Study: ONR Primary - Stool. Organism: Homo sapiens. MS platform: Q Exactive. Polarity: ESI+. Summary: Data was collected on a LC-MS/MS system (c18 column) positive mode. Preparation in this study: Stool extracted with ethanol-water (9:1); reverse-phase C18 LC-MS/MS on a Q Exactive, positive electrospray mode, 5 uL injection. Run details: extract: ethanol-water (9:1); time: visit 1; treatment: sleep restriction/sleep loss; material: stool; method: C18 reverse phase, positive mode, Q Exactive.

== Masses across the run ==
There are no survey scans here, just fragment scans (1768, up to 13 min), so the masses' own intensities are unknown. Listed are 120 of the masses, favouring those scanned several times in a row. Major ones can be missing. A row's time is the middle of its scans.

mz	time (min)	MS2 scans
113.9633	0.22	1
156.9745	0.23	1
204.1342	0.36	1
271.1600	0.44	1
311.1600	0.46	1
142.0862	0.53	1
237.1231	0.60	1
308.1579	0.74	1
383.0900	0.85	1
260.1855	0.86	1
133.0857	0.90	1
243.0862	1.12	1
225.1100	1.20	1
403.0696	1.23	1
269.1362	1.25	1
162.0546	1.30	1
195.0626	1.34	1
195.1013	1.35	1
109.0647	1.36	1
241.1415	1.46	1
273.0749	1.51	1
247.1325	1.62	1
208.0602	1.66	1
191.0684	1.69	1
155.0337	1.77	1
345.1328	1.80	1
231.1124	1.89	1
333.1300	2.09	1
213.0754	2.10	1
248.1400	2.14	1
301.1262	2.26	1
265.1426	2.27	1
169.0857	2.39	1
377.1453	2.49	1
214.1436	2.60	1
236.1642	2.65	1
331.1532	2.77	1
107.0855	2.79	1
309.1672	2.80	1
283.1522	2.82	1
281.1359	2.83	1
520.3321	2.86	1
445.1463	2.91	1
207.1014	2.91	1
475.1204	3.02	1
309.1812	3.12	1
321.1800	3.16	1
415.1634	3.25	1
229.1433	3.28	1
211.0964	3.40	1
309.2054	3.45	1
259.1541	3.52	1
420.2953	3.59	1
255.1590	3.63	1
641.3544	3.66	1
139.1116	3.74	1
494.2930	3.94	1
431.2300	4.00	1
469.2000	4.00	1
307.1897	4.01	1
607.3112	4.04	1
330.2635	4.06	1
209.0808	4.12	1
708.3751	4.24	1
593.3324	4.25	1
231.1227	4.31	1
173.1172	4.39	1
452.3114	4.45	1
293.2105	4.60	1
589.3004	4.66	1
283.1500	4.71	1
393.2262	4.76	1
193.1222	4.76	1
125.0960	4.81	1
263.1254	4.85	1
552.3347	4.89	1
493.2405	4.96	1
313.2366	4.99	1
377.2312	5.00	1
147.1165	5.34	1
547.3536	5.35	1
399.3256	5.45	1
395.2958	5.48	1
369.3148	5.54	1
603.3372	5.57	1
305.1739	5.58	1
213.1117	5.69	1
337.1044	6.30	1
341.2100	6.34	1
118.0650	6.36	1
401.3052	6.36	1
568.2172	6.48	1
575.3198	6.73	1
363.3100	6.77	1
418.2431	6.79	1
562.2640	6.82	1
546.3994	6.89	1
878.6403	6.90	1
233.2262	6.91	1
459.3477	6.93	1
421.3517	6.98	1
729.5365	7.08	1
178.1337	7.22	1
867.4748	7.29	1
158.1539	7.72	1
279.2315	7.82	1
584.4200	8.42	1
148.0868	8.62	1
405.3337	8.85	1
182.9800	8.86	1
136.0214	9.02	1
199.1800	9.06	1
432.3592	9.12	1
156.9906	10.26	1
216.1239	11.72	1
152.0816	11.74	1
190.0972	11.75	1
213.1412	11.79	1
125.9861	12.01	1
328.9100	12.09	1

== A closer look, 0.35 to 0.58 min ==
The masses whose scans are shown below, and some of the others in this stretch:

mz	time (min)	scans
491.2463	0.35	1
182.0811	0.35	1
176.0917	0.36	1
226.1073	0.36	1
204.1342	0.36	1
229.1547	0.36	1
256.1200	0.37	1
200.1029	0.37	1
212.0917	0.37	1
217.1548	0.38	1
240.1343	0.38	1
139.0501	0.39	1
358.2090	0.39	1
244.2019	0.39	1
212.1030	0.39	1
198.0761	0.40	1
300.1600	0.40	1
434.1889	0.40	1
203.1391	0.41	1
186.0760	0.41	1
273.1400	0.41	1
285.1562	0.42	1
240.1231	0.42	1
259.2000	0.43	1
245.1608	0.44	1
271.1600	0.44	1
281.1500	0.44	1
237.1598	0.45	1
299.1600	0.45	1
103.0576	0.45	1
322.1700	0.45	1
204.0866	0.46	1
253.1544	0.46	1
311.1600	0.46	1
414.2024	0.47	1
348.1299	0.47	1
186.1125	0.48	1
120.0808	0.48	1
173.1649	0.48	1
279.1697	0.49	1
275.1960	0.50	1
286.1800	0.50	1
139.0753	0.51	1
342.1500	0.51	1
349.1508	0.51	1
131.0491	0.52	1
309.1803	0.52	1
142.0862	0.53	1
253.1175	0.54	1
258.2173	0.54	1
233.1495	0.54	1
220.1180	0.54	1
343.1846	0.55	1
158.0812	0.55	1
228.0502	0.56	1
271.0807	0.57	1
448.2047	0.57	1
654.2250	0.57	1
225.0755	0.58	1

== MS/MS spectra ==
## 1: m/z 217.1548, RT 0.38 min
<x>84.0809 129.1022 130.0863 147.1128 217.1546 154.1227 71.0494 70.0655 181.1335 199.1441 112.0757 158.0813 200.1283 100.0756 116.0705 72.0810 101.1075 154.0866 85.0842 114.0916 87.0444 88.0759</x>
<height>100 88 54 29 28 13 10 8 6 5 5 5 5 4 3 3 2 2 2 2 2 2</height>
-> [M+H]+, C10H20N2O3, CCCC(=O)NC(CCCCN)C(=O)O, Lys-C4:0 [level 2] Could also be C4:0 N-Acyl Lysine (CCCC(=O)NCCCCC(N)C(=O)O).
Peaks: 70.0655 C4H8N+; 71.0494 C4H7O+; 72.0810 C4H10N+; 84.0809 C5H10N+; 88.0759 C4H10NO+; 101.1075 C5H13N2+; 112.0757 C6H10NO+; 116.0705 C5H10NO2+; 129.1022 C6H13N2O+ (loss of C4H8O2); 130.0863 C6H12NO2+ (loss of C4H9NO); 147.1128 C6H15N2O2+ (loss of C4H6O); 154.1227 C9H16NO+ (loss of CH5NO2); 181.1335 C10H17N2O+ (loss of 2 H2O); 199.1441 C10H19N2O2+ (loss of H2O); 200.1283 C10H18NO3+ (loss of NH3); 217.1546 precursor

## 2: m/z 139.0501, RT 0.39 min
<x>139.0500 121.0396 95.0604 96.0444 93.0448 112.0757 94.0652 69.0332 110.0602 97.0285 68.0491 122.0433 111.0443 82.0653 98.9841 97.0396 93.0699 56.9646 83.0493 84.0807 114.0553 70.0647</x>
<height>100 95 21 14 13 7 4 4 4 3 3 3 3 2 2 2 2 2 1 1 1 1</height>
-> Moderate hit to Urocanic acid, O=C(O)C=Cc1c[nH]cn1; C6H6N2O2 as [M+H]+. The formula is firmer than the structure. (Organoheterocyclic compounds > Azoles).
Peaks: 68.0491 C4H6N+ (loss of C2HNO2); 93.0448 C5H5N2+ (loss of CH2O2); 95.0604 C5H7N2+ (loss of CO2); 97.0396 C4H5N2O+ (loss of C2H2O); 121.0396 C6H5N2O+ (loss of H2O); 139.0500 precursor

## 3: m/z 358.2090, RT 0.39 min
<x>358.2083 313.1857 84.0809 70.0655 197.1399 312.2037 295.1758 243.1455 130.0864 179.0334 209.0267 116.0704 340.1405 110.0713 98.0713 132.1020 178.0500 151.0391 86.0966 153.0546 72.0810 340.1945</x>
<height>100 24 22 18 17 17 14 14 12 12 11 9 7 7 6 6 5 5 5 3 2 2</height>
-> Ion formula probably C15H28N5O5+.
Peaks: 70.0655 C4H8N+; 72.0810 C4H10N+; 84.0809 C5H10N+; 86.0966 C5H12N+; 98.0713 C4H8N3+; 110.0713 C5H8N3+; 116.0704 C5H10NO2+; 130.0864 C6H12NO2+; 132.1020 C6H14NO2+; 151.0391 C8H7O3+; 153.0546 C8H9O3+; 178.0500 C9H8NO3+; 179.0334 C9H7O4+; 197.1399 C9H17N4O+; 243.1455 C10H19N4O3+; 295.1758 C14H23N4O3+ (loss of CH5NO2); 312.2037 C14H26N5O3+ (loss of CH2O2); 358.2083 precursor

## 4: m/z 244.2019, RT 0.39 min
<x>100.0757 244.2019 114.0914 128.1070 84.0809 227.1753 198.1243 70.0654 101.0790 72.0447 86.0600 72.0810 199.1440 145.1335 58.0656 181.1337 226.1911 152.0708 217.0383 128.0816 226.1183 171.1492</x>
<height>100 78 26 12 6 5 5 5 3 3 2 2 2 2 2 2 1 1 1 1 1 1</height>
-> C12H26N3O2+; most likely C12H25N3O2 as [M+H]+. No structure assigned. Class: Carboxylic acids and derivatives.
Structure candidates for C12H25N3O2 [M+H]+, most likely first: CCC(=O)NCCCCNCCCNC(C)=O (in silico): 17%; CCC(=O)NCCCNCCCCNC(C)=O (in silico): 4%; something else: 79%
Peaks: 70.0654 C4H8N+; 84.0809 C5H10N+; 100.0757 C5H10NO+; 114.0914 C6H12NO+; 128.1070 C7H14NO+; 227.1753 C12H23N2O2+ (loss of NH3); 244.2019 precursor

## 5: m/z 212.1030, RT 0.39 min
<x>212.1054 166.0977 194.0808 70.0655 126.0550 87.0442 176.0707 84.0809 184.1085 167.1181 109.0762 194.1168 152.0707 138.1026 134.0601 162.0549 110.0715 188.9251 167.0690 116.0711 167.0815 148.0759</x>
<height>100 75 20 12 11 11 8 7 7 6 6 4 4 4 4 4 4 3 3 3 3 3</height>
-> Losses from the precursor: CH2O2 to 166.0977. Tentative formulas, best first: C9H14N3O3+, score 0.88. Top candidate: [M+H]+ of C9H13N3O3. If C9H14N3O3+: peaks explained: 184.1085 C8H14N3O2+, 166.0977 C8H12N3O+, 152.0707 C8H10NO2+, 138.1026 C7H12N3+, 134.0601 C8H8NO+, 126.0550 C6H8NO2+, 110.0715 C5H8N3+, 109.0762 C6H9N2+, 87.0442 C4H7O2+, 84.0809 C5H10N+, 70.0655 C4H8N+.

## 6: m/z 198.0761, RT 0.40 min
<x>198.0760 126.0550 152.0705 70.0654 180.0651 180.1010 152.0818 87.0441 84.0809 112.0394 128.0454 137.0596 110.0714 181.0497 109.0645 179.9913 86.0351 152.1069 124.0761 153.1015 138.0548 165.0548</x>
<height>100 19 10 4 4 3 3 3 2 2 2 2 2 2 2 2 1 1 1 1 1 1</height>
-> C9H12NO4+; most likely C9H11NO4 as [M+H]+. No structure assigned.
Structure candidates for C9H11NO4 [M+H]+, most likely first: dopa, NC(Cc1ccc(O)c(O)c1)C(=O)O: 8%; O=C1C(O)CC2OCC3=CCOC3N12: 4%; something else: 88%
Peaks: 70.0654 C4H8N+; 84.0809 C5H10N+; 87.0441 C4H7O2+; 109.0645 C7H9O+ (loss of C2H3NO3); 112.0394 C5H6NO2+ (loss of C4H6O2); 124.0761 C7H10NO+ (loss of C2H2O3); 126.0550 C6H8NO2+ (loss of C3H4O2); 137.0596 C8H9O2+ (loss of CH3NO2); 138.0548 C7H8NO2+ (loss of C2H4O2); 152.0705 C8H10NO2+ (loss of CH2O2); 180.0651 C9H10NO3+ (loss of H2O); 181.0497 C9H9O4+ (loss of NH3); 198.0760 precursor

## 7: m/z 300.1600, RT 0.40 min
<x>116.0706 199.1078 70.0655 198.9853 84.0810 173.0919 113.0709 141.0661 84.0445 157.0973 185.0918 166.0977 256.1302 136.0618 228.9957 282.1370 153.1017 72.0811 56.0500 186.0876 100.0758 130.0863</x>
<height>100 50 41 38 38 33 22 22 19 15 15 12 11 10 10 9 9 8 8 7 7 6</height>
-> Fragments with one fitting formula: 166.0977 C8H12N3O+, 136.0618 C5H6N5+, 130.0863 C6H12NO2+, 116.0706 C5H10NO2+, 113.0709 C5H9N2O+, 100.0758 C5H10NO+, 84.0810 C5H10N+, 84.0445 C4H6NO+, 72.0811 C4H10N+, 70.0655 C4H8N+, 56.0500 C3H6N+.

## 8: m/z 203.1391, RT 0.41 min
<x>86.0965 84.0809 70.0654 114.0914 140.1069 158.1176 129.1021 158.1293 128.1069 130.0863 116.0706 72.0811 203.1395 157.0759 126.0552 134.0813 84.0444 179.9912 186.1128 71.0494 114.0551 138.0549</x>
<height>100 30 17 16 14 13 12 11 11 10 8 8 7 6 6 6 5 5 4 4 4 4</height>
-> Composition C9H19N2O3+; not identified further. Class: Carboxylic acids and derivatives.
Peaks: 70.0654 C4H8N+; 71.0494 C4H7O+; 72.0811 C4H10N+; 84.0444 C4H6NO+; 84.0809 C5H10N+; 86.0965 C5H12N+; 114.0551 C5H8NO2+ (loss of C4H11NO); 114.0914 C6H12NO+ (loss of C3H7NO2); 116.0706 C5H10NO2+ (loss of C4H9NO); 126.0552 C6H8NO2+; 128.1069 C7H14NO+ (loss of C2H5NO2); 129.1021 C6H13N2O+ (loss of C3H6O2); 130.0863 C6H12NO2+ (loss of C3H7NO); 134.0813 C5H12NO3+ (loss of C4H7N); 140.1069 C8H14NO+ (loss of CH5NO2); 158.1176 C8H16NO2+ (loss of CH3NO); 186.1128 C9H16NO3+ (loss of NH3); 203.1395 precursor

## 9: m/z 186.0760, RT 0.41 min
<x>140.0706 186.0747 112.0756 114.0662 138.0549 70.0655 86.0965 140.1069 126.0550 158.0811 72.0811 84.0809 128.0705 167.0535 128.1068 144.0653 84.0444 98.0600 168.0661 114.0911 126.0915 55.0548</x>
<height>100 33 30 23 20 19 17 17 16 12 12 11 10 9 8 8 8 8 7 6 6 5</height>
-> Composition C8H12NO4+; not identified further.
Peaks: 55.0548 C4H7+; 70.0655 C4H8N+; 72.0811 C4H10N+; 84.0444 C4H6NO+; 84.0809 C5H10N+; 86.0965 C5H12N+ (loss of C3O4); 98.0600 C5H8NO+ (loss of C3H4O3); 112.0756 C6H10NO+ (loss of C2H2O3); 114.0911 C6H12NO+ (loss of C2O3); 126.0550 C6H8NO2+ (loss of C2H4O2); 128.0705 C6H10NO2+ (loss of C2H2O2); 138.0549 C7H8NO2+ (loss of CH4O2); 140.0706 C7H10NO2+ (loss of CH2O2); 144.0653 C6H10NO3+ (loss of C2H2O); 158.0811 C7H12NO3+ (loss of CO); 168.0661 C8H10NO3+ (loss of H2O); 186.0747 precursor

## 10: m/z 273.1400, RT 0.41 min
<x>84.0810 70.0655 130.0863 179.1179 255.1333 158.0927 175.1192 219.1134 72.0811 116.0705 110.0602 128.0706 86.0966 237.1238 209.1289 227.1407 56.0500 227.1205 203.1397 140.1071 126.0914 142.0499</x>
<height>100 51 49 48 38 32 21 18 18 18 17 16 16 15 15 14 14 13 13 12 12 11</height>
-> Fragments with one fitting formula: 158.0927 C6H12N3O2+, 140.1071 C8H14NO+, 130.0863 C6H12NO2+, 126.0914 C7H12NO+, 116.0705 C5H10NO2+, 110.0602 C6H8NO+, 86.0966 C5H12N+, 84.0810 C5H10N+, 72.0811 C4H10N+, 70.0655 C4H8N+, 56.0500 C3H6N+.

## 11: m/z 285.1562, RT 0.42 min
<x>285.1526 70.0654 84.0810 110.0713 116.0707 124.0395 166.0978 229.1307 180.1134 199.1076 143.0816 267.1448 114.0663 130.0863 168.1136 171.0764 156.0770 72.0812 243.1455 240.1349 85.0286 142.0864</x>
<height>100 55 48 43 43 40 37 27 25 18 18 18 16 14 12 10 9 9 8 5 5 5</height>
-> Losses from the precursor: H2O to 267.1448, C2H2O to 243.1455. Tentative formulas, best first: C12H21N4O4+, score 0.56. Top candidate: [M+H]+ of C12H20N4O4. If C12H21N4O4+: fragments: 267.1448 C12H19N4O3+, 243.1455 C10H19N4O3+, 240.1349 C11H18N3O3+, 199.1076 C9H15N2O3+, 180.1134 C9H14N3O+, 171.0764 C7H11N2O3+, 168.1136 C8H14N3O+, 166.0978 C8H12N3O+, 156.0770 C6H10N3O2+, 143.0816 C6H11N2O2+, 142.0864 C7H12NO2+, 130.0863 C6H12NO2+, 124.0395 C6H6NO2+, 116.0707 C5H10NO2+, 114.0663 C4H8N3O+, 110.0713 C5H8N3+, 85.0286 C4H5O2+, 84.0810 C5H10N+, 72.0812 C4H10N+, 70.0654 C4H8N+.

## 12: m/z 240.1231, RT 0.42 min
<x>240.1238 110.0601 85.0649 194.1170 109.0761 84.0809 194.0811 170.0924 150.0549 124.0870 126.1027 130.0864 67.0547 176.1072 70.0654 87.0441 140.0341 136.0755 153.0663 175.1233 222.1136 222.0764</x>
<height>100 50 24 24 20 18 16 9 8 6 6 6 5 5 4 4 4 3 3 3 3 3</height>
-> C12H18NO4+; most likely C12H17NO4 as [M+H]+. No structure assigned.
Peaks: 67.0547 C5H7+; 70.0654 C4H8N+; 84.0809 C5H10N+; 85.0649 C5H9O+; 87.0441 C4H7O2+; 110.0601 C6H8NO+; 130.0864 C6H12NO2+; 136.0755 C8H10NO+; 140.0341 C6H6NO3+; 150.0549 C8H8NO2+ (loss of C4H10O2); 176.1072 C11H14NO+ (loss of CH2O2 + H2O); 194.0811 C10H12NO3+ (loss of C2H6O); 194.1170 C11H16NO2+ (loss of CH2O2); 240.1238 precursor

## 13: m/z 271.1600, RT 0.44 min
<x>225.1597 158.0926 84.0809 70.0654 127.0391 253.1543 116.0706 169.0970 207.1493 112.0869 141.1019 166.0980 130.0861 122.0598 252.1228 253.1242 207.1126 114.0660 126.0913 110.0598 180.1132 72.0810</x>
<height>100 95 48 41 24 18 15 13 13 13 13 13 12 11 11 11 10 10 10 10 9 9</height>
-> Fragments with one fitting formula: 141.1019 C7H13N2O+, 126.0913 C7H12NO+, 122.0598 C7H8NO+, 114.0660 C4H8N3O+, 112.0869 C5H10N3+, 110.0598 C6H8NO+, 84.0809 C5H10N+, 72.0810 C4H10N+, 70.0654 C4H8N+.

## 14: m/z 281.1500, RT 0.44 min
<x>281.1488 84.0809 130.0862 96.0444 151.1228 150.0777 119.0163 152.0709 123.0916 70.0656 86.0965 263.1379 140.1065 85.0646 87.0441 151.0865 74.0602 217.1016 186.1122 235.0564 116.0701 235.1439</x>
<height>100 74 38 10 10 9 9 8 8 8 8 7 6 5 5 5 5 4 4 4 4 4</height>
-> Ion formula probably C14H21N2O4+.
Peaks: 70.0656 C4H8N+; 74.0602 C3H8NO+; 84.0809 C5H10N+; 85.0646 C5H9O+; 86.0965 C5H12N+; 87.0441 C4H7O2+; 96.0444 C5H6NO+; 116.0701 C5H10NO2+; 123.0916 C7H11N2+; 130.0862 C6H12NO2+; 140.1065 C8H14NO+; 151.0865 C8H11N2O+; 151.1228 C9H15N2+; 152.0709 C8H10NO2+; 186.1122 C9H16NO3+ (loss of C5H5NO); 235.1439 C13H19N2O2+ (loss of CH2O2); 281.1488 precursor

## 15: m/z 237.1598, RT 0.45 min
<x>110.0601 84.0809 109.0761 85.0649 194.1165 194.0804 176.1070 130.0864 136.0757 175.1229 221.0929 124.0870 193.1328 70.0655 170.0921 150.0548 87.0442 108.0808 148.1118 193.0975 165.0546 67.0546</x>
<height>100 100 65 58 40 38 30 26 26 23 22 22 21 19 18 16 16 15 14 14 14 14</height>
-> Ion formula probably C13H21N2O2+. A better scan would help confirm this.
Peaks: 67.0546 C5H7+; 70.0655 C4H8N+; 84.0809 C5H10N+; 85.0649 C5H9O+; 87.0442 C4H7O2+; 108.0808 C7H10N+; 109.0761 C6H9N2+; 110.0601 C6H8NO+; 130.0864 C6H12NO2+; 136.0757 C8H10NO+; 148.1118 C10H14N+ (loss of C3H7NO2); 150.0548 C8H8NO2+ (loss of C5H13N); 175.1229 C11H15N2+ (loss of C2H6O2); 176.1070 C11H14NO+ (loss of C2H7NO); 193.0975 C10H13N2O2+ (loss of C3H8); 193.1328 C11H17N2O+ (loss of C2H4O)

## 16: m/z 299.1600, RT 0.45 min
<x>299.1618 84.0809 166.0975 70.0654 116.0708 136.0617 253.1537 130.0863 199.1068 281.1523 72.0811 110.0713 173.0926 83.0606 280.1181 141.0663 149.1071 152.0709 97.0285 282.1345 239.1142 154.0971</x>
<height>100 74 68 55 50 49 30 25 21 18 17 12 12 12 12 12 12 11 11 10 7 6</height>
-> C14H23N2O5+; most likely C14H22N2O5 as [M+H]+. No structure assigned.
Peaks: 70.0654 C4H8N+; 72.0811 C4H10N+; 83.0606 C4H7N2+; 84.0809 C5H10N+; 97.0285 C5H5O2+; 116.0708 C5H10NO2+; 130.0863 C6H12NO2+; 141.0663 C6H9N2O2+; 149.1071 C9H13N2+; 152.0709 C8H10NO2+; 173.0926 C7H13N2O3+; 199.1068 C9H15N2O3+; 253.1537 C13H21N2O3+ (loss of CH2O2); 282.1345 C14H20NO5+ (loss of NH3); 299.1618 precursor

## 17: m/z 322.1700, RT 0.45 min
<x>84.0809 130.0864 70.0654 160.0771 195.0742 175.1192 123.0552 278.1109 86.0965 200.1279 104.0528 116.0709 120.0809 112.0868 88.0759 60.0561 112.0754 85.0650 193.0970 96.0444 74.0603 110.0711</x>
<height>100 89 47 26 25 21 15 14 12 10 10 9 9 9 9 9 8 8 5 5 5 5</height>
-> Fragments with one fitting formula: 130.0864 C6H12NO2+, 123.0552 C6H7N2O+, 120.0809 C8H10N+, 116.0709 C5H10NO2+, 112.0868 C5H10N3+, 112.0754 C6H10NO+, 96.0444 C5H6NO+, 88.0759 C4H10NO+, 86.0965 C5H12N+, 85.0650 C5H9O+, 84.0809 C5H10N+, 74.0603 C3H8NO+, 70.0654 C4H8N+.

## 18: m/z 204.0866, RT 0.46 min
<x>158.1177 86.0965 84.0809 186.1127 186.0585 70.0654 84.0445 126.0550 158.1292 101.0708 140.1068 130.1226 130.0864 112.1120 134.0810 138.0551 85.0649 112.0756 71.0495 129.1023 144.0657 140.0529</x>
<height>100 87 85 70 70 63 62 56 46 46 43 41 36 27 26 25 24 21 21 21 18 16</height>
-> Ion formula probably C8H14NO5+.
Peaks: 70.0654 C4H8N+; 71.0495 C4H7O+; 84.0445 C4H6NO+; 84.0809 C5H10N+; 85.0649 C5H9O+; 86.0965 C5H12N+; 112.0756 C6H10NO+ (loss of C2H4O4); 126.0550 C6H8NO2+ (loss of C2H6O3); 130.0864 C6H12NO2+ (loss of C2H2O3); 134.0810 C5H12NO3+ (loss of C3H2O2); 138.0551 C7H8NO2+; 144.0657 C6H10NO3+ (loss of C2H4O2)

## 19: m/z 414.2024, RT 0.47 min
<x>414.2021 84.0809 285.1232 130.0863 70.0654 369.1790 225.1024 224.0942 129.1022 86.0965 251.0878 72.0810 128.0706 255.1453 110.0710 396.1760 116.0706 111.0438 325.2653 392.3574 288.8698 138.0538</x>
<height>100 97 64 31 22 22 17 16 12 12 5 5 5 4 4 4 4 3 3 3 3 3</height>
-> Ion formula probably C22H28N3O5+.
Peaks: 70.0654 C4H8N+; 72.0810 C4H10N+; 84.0809 C5H10N+; 86.0965 C5H12N+; 110.0710 C5H8N3+; 128.0706 C6H10NO2+; 129.1022 C6H13N2O+; 130.0863 C6H12NO2+; 224.0942 C14H12N2O+•; 225.1024 C14H13N2O+; 285.1232 C16H17N2O3+; 414.2021 precursor

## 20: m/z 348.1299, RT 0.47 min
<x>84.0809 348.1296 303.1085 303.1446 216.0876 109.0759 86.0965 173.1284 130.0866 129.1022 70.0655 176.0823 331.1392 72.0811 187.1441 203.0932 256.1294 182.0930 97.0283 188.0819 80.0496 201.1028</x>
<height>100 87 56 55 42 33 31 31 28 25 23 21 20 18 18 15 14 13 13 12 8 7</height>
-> Tentatively Kinetin Riboside, OCC1OC(n2cnc3c(NCc4ccco4)ncnc32)C(O)C1O (C15H17N5O5, [M+H]+). A better scan would help confirm this.
Structure candidates for C15H17N5O5 [M+H]+, most likely first: Kinetin Riboside, OCC1OC(n2cnc3c(NCc4ccco4)ncnc32)C(O)C1O: 61%; something else: 39%
Peaks: 70.0655 C4H8N+; 72.0811 C4H10N+; 80.0496 C5H6N+; 84.0809 C5H10N+; 86.0965 C5H12N+; 97.0283 C5H5O2+; 109.0759 C6H9N2+; 129.1022 C6H13N2O+; 130.0866 C6H12NO2+; 176.0823 C9H10N3O+; 182.0930 C8H12N3O2+; 188.0819 C10H10N3O+; 201.1028 C12H13N2O+; 203.0932 C10H11N4O+; 216.0876 C10H10N5O+; 303.1085 C14H15N4O4+ (loss of CH3NO); 348.1296 precursor

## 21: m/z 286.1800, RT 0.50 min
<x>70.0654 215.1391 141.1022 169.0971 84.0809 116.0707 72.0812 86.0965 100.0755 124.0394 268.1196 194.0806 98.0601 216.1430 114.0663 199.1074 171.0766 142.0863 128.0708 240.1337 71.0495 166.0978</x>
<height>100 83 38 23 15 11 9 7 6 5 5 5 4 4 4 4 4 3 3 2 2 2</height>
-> Fragments with one fitting formula: 124.0394 C6H6NO2+, 116.0707 C5H10NO2+, 100.0755 C5H10NO+, 86.0965 C5H12N+, 84.0809 C5H10N+, 72.0812 C4H10N+, 70.0654 C4H8N+.

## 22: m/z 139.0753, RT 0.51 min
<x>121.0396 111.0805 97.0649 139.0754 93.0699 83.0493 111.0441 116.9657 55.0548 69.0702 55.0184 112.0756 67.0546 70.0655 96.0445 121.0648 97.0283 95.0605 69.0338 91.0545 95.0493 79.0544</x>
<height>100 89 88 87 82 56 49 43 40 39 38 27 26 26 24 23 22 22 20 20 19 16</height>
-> Losses from the precursor: CO to 111.0805, C2H4 to 111.0441, C2H2O to 97.0649, CH2O2 to 93.0699. Fragments with one fitting formula: 121.0648 C8H9O+, 111.0805 C7H11O+, 111.0441 C6H7O2+, 97.0649 C6H9O+, 97.0283 C5H5O2+, 96.0445 C5H6NO+, 95.0605 C5H7N2+, 95.0493 C6H7O+, 93.0699 C7H9+, 91.0545 C7H7+, 83.0493 C5H7O+, 79.0544 C6H7+, 70.0655 C4H8N+, 69.0702 C5H9+, 69.0338 C4H5O+, 67.0546 C5H7+, 55.0548 C4H7+, 55.0184 C3H3O+.

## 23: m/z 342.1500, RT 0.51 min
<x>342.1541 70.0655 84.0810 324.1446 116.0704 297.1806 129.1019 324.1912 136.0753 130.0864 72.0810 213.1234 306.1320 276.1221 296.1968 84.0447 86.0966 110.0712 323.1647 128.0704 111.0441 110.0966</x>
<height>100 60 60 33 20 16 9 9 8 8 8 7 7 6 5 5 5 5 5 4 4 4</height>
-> Fragments with one fitting formula: 136.0753 C8H10NO+, 130.0864 C6H12NO2+, 129.1019 C6H13N2O+, 128.0704 C6H10NO2+, 116.0704 C5H10NO2+, 111.0441 C6H7O2+, 110.0966 C7H12N+, 110.0712 C5H8N3+, 86.0966 C5H12N+, 84.0810 C5H10N+, 84.0447 C4H6NO+, 72.0810 C4H10N+, 70.0655 C4H8N+.

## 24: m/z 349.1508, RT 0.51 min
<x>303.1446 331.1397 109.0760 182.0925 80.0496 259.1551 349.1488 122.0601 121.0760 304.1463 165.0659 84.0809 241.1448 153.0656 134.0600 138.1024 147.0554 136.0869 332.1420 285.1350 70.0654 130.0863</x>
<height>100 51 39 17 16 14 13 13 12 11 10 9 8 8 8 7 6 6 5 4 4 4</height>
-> Ion formula probably C16H21N4O5+.
Peaks: 80.0496 C5H6N+; 84.0809 C5H10N+; 109.0760 C6H9N2+; 121.0760 C7H9N2+; 122.0601 C7H8NO+; 134.0600 C8H8NO+; 136.0869 C7H10N3+; 138.1024 C7H12N3+; 147.0554 C8H7N2O+; 153.0656 C7H9N2O2+; 165.0659 C8H9N2O2+; 182.0925 C8H12N3O2+; 241.1448 C14H17N4+; 259.1551 C14H19N4O+ (loss of C2H2O4); 303.1446 C15H19N4O3+ (loss of CH2O2); 331.1397 C16H19N4O4+ (loss of H2O); 349.1488 precursor

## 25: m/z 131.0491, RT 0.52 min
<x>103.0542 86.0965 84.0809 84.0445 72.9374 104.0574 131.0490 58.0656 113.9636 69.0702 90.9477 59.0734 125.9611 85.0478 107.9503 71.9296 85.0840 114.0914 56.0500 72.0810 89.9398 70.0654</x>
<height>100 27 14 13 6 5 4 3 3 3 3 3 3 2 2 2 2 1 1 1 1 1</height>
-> Losses from the precursor: CO to 103.0542. Fragments with one fitting formula: 103.0542 C8H7+, 84.0809 C5H10N+.

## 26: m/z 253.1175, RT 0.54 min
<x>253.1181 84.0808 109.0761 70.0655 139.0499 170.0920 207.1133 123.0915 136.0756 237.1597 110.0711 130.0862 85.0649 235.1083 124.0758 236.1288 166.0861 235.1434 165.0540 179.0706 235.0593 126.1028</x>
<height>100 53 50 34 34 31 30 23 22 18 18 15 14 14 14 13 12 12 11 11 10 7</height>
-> Ion formula probably C12H17N2O4+.
Peaks: 70.0655 C4H8N+; 84.0808 C5H10N+; 85.0649 C5H9O+; 109.0761 C6H9N2+; 123.0915 C7H11N2+; 124.0758 C7H10NO+; 130.0862 C6H12NO2+; 136.0756 C8H10NO+; 139.0499 C6H7N2O2+; 165.0540 C9H9O3+ (loss of C3H8N2O); 166.0861 C9H12NO2+ (loss of C3H5NO2); 179.0706 C10H11O3+ (loss of C2H6N2O); 207.1133 C11H15N2O2+ (loss of CH2O2); 235.1083 C12H15N2O3+ (loss of H2O); 253.1181 precursor

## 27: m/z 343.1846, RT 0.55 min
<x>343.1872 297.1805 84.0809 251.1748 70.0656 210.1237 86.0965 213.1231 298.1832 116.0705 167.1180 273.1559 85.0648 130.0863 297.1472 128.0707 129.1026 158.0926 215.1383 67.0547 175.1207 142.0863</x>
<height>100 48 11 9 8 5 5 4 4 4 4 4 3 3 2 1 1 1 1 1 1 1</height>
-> Ion formula probably C16H27N2O6+.
Peaks: 70.0656 C4H8N+; 84.0809 C5H10N+; 85.0648 C5H9O+; 86.0965 C5H12N+; 116.0705 C5H10NO2+; 130.0863 C6H12NO2+; 167.1180 C9H15N2O+; 213.1231 C10H17N2O3+; 251.1748 C14H23N2O2+ (loss of C2H4O4); 297.1805 C15H25N2O4+ (loss of CH2O2); 343.1872 precursor

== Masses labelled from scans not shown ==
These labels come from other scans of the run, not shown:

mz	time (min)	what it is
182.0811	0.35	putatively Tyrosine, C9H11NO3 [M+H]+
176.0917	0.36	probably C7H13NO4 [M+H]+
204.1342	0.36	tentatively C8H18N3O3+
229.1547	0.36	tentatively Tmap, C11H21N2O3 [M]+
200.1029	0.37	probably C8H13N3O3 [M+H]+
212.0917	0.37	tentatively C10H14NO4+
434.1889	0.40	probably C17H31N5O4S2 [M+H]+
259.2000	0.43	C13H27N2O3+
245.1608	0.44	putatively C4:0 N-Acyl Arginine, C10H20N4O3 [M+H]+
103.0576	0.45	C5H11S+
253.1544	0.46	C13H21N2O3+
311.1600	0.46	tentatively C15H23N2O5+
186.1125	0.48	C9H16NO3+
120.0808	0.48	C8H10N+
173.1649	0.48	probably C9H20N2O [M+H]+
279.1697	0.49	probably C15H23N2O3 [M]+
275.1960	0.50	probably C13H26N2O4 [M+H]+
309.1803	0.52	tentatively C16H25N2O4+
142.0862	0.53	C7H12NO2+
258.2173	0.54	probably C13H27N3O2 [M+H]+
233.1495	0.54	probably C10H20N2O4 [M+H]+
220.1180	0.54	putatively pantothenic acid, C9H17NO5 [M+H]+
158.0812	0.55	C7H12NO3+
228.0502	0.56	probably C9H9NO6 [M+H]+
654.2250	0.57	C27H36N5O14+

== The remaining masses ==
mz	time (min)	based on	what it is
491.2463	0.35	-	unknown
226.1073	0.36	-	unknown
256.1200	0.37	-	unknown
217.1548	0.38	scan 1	putatively Lys-C4:0 or an isomer, C10H20N2O3 [M+H]+
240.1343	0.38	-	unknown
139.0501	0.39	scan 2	tentatively Urocanic acid or an isomer, C6H6N2O2 [M+H]+
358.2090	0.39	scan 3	tentatively C15H28N5O5+
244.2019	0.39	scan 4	probably C12H25N3O2 [M+H]+
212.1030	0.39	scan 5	unknown
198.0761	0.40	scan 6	probably C9H11NO4 [M+H]+
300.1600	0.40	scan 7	unknown
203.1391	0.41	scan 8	C9H19N2O3+
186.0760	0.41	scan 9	C8H12NO4+
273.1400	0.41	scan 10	unknown
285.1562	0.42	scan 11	unknown
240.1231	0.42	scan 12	probably C12H17NO4 [M+H]+
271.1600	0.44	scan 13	unknown
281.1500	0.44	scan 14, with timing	probably [M+H-H2O]+ of the molecule that gives 299.1600 (C14H22N2O5)
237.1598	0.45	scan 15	tentatively C13H21N2O2+
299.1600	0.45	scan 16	probably C14H22N2O5 [M+H]+
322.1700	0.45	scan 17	unknown
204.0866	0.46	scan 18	tentatively C8H14NO5+
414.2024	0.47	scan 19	tentatively C22H28N3O5+
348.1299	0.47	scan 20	tentatively Kinetin Riboside, C15H17N5O5 [M+H]+
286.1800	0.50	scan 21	unknown
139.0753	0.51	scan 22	unknown
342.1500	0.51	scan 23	unknown
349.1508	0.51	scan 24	tentatively C16H21N4O5+
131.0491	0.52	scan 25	unknown
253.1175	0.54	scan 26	tentatively C12H17N2O4+
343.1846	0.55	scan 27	tentatively C16H27N2O6+
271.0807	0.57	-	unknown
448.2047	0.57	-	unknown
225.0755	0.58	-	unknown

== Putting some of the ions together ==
- At 0.45 min, 2 masses probably come from one molecule, C14H22N2O5: 299.1600 [M+H]+ and 281.1500 [M+H-H2O]+.